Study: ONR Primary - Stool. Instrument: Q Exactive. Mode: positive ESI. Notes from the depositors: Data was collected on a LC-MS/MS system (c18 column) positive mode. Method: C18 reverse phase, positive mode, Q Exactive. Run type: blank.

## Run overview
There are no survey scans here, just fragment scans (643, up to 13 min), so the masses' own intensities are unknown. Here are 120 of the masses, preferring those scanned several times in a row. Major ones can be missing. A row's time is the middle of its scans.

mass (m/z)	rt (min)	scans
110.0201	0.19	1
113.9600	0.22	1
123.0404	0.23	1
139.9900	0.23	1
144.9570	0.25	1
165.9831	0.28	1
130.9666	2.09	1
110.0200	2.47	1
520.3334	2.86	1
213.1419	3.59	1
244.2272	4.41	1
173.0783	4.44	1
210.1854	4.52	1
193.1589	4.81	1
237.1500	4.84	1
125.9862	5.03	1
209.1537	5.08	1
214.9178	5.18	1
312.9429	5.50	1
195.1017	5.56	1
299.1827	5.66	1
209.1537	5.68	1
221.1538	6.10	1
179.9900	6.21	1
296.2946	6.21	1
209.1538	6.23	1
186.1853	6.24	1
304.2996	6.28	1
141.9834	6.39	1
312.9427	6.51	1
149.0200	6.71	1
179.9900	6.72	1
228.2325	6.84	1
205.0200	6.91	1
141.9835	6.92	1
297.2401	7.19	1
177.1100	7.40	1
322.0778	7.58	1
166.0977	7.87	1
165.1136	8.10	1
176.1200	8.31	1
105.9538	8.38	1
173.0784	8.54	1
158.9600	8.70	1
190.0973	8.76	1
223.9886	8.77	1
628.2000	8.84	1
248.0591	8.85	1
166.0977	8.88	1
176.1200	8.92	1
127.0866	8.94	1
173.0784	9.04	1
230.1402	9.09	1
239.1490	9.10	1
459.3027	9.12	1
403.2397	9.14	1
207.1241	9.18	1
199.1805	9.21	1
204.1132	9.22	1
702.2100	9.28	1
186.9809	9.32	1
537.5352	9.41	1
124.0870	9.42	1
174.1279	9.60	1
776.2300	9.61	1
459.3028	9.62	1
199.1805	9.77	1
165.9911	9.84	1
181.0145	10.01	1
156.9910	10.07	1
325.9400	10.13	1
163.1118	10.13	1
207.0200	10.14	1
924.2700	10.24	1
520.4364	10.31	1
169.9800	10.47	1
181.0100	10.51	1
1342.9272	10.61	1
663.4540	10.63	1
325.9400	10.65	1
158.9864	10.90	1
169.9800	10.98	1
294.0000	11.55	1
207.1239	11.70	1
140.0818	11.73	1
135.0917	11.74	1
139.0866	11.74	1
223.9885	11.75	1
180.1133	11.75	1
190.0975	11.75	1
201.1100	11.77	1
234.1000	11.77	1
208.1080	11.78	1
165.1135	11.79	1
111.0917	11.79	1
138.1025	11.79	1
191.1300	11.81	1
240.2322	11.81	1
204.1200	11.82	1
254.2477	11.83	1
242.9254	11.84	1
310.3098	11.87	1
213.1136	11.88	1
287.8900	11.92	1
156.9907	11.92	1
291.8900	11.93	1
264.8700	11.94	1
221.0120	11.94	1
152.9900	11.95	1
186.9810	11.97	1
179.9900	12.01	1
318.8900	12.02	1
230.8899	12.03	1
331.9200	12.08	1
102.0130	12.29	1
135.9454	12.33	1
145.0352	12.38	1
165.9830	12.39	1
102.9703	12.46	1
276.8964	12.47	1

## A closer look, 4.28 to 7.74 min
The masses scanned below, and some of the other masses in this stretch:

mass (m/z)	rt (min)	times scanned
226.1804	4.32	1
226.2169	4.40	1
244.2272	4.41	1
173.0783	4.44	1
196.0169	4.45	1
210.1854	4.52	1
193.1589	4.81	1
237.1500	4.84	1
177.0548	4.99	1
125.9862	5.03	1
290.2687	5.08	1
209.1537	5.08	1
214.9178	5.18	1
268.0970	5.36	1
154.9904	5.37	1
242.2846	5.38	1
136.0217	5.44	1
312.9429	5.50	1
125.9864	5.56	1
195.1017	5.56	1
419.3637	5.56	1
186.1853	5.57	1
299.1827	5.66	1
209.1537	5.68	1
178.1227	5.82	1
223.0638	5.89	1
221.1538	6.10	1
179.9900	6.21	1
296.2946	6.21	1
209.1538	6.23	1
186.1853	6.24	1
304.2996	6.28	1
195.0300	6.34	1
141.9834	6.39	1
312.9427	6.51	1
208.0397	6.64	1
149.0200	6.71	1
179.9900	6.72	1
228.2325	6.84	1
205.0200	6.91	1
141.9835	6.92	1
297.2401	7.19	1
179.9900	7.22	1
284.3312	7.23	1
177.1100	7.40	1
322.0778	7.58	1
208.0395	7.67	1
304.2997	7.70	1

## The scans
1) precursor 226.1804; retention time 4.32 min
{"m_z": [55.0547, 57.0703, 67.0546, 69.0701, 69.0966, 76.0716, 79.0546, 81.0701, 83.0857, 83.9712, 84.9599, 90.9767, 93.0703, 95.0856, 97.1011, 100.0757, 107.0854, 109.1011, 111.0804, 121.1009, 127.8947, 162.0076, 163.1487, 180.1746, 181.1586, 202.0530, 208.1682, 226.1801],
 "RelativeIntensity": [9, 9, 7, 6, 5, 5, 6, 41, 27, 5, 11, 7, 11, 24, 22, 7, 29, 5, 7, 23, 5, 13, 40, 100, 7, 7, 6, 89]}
The ion is C13H24NO2+. (p = 1.00).
Assigned peaks: 226.1801 C13H24NO2+ (precursor); 181.1586 C12H21O+; 180.1746 C12H22N+; 163.1487 C12H19+; 121.1009 C9H13+; 111.0804 C7H11O+; 109.1011 C8H13+; 107.0854 C8H11+; 100.0757 C5H10NO+; 97.1011 C7H13+; 95.0856 C7H11+; 93.0703 C7H9+; 83.0857 C6H11+; 81.0701 C6H9+; 79.0546 C6H7+; 69.0701 C5H9+; 67.0546 C5H7+; 57.0703 C4H9+; 55.0547 C4H7+

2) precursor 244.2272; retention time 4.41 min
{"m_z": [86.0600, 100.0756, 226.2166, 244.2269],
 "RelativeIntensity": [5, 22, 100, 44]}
Ion C14H30NO2+, likely [M+H]+ of C14H29NO2; structure open. (p = 0.95).
Assigned peaks: 244.2269 C14H30NO2+ (precursor); 226.2166 C14H28NO+; 100.0756 C5H10NO+; 86.0600 C4H8NO+

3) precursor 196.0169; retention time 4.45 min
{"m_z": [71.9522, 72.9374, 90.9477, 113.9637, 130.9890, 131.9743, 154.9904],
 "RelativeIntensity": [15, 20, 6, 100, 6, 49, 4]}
Reads as inorganic or metal-containing ion. (p = 0.80)

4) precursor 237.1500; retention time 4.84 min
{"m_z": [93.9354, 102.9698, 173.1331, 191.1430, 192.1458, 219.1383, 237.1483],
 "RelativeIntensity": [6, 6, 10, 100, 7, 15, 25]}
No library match. No confident formula. Losses from the precursor: CH2O2 + H2O to 173.1331.

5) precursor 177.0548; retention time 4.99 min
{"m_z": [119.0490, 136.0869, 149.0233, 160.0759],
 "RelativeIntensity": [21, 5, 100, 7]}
Likely Monoethyl phthalate, CCOC(=O)c1ccccc1C(=O)O (C10H10O4, [M+H-H2O]+). (p = 0.74).
Structure candidates for C10H10O4 [M+H-H2O]+, most likely first: Monoethyl phthalate, CCOC(=O)c1ccccc1C(=O)O: 0.74; something else: 0.26
Assigned peaks: 149.0233 C8H5O3+; 119.0490 C8H7O+

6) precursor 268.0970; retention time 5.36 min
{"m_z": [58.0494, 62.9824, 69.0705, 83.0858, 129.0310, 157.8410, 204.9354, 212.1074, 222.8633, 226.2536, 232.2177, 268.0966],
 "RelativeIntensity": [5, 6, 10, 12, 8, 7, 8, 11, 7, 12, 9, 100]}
The ion is C16H14NO3+. This scan alone may not settle the call.

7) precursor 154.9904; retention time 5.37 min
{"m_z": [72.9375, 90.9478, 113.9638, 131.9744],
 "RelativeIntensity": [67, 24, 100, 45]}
Reads as inorganic or metal-containing ion. (p = 0.80)

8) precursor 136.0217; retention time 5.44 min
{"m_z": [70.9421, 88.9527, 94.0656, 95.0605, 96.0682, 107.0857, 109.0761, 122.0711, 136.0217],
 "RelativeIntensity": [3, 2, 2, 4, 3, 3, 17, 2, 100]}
Reads as inorganic or metal-containing ion. This scan alone may not settle the call. (p = 0.71)

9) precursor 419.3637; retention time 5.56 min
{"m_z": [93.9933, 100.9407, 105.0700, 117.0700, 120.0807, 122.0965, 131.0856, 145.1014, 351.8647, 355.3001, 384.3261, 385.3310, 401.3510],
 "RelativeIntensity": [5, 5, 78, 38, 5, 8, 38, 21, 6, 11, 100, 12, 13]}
The ion is C26H47N2O2+. (p = 0.99).
Assigned peaks: 401.3510 C26H45N2O+; 384.3261 C26H42NO+; 355.3001 C25H39O+; 145.1014 C11H13+; 131.0856 C10H11+; 122.0965 C8H12N+; 120.0807 C8H10N+; 117.0700 C9H9+; 105.0700 C8H9+; 93.9933 C4NO2+

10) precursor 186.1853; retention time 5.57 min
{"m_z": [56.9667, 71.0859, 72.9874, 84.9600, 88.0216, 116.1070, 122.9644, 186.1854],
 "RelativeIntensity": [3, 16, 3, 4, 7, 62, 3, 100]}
Ion C11H24NO+, likely [M+H]+ of C11H23NO; structure open. (p = 0.99).
Structure candidates for C11H23NO [M+H]+, most likely first: CCC(C)CNC(=O)C(C)C(C)C (in silico): 0.12; N-[(2S)-2-methylbutyl]hexanamide, CCCCCC(=O)NCC(C)CC: 0.08; 3-methyl-N-(2-methylbutyl)pentanamide, CCC(C)CNC(=O)CC(C)CC: 0.08; N-pentylhexanamide, CCCCCNC(=O)CCCCC: 0.07; something else: 0.65
Assigned peaks: 186.1854 C11H24NO+ (precursor); 116.1070 C6H14NO+; 71.0859 C5H11+

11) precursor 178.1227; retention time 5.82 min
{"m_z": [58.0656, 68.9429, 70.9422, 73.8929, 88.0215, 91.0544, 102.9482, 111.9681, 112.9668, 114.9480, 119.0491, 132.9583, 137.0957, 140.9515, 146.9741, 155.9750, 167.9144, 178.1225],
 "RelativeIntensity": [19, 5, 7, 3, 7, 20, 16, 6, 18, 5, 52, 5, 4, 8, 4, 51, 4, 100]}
The ion is C11H16NO+.

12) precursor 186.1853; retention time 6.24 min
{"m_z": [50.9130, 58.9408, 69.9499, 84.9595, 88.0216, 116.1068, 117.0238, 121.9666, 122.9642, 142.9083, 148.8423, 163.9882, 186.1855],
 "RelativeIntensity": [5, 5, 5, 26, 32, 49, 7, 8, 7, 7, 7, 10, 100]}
Tentative composition C11H24NO+. The call may need more than this one scan.

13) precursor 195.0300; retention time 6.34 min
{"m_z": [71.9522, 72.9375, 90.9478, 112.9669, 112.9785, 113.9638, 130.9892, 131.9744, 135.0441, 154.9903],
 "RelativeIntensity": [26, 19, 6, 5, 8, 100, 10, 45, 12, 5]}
Reads as inorganic or metal-containing ion. (p = 0.80)

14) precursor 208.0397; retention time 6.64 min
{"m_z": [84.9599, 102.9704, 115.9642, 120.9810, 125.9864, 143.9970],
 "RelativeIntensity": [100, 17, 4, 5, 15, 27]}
Probably not a sample metabolite as such: calcium adduct ion, CaC7H10N3O2+. (p = 0.80)

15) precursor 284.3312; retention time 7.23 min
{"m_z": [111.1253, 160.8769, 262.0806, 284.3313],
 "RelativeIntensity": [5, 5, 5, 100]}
Tentative composition C19H42N+.

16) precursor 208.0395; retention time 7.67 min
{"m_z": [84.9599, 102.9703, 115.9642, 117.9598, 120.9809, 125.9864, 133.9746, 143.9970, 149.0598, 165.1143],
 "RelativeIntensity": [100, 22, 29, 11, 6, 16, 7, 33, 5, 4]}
Probably not a sample metabolite as such: calcium adduct ion, CaC7H10N3O2+. (p = 0.80)

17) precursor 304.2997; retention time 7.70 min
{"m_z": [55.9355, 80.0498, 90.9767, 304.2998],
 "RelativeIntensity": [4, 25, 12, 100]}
The ion is C21H38N+. (p = 1.00).
Assigned peaks: 304.2998 C21H38N+ (precursor); 80.0498 C5H6N+

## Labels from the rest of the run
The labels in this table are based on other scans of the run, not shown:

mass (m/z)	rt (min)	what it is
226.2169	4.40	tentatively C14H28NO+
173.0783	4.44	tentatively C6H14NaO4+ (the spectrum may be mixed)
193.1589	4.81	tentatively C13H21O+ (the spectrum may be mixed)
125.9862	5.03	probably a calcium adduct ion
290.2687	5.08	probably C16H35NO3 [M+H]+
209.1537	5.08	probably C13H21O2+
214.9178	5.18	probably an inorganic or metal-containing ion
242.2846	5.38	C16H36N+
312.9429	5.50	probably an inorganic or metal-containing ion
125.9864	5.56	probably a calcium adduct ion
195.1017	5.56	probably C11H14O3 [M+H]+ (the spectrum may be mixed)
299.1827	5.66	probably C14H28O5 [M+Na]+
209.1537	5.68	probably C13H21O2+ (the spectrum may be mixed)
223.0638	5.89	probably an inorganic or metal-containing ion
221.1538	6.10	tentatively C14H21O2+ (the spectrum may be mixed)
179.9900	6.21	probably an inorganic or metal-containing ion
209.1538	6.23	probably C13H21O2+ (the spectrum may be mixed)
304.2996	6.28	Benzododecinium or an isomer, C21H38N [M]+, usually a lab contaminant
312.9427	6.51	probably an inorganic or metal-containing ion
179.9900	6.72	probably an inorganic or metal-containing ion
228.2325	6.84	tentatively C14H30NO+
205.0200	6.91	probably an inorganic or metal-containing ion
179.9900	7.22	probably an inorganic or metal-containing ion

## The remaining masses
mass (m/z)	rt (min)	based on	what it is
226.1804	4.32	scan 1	C13H24NO2+
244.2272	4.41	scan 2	probably C14H29NO2 [M+H]+
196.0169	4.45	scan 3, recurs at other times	probably an inorganic or metal-containing ion (perhaps background, or a peak's tail)
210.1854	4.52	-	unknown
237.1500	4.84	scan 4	unknown
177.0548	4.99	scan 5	likely Monoethyl phthalate, C10H10O4 [M+H-H2O]+, usually a lab contaminant
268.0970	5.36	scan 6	probably C16H14NO3+
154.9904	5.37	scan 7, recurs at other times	probably an inorganic or metal-containing ion (perhaps background, or a peak's tail)
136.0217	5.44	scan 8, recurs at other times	probably an inorganic or metal-containing ion (perhaps background, or a peak's tail)
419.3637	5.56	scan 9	C26H47N2O2+
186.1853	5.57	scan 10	probably C11H23NO [M+H]+
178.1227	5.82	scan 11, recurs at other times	probably C11H16NO+ (perhaps background, or a peak's tail)
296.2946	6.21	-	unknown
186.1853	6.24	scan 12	tentatively C11H24NO+
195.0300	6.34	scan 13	probably an inorganic or metal-containing ion
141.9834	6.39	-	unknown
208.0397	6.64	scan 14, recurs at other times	probably a calcium adduct ion (perhaps background, or a peak's tail)
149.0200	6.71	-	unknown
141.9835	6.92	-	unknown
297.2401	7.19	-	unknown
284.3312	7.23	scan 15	tentatively C19H42N+
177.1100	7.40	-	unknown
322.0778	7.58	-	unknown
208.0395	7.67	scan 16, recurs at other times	probably a calcium adduct ion (perhaps background, or a peak's tail)
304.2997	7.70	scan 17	C21H38N+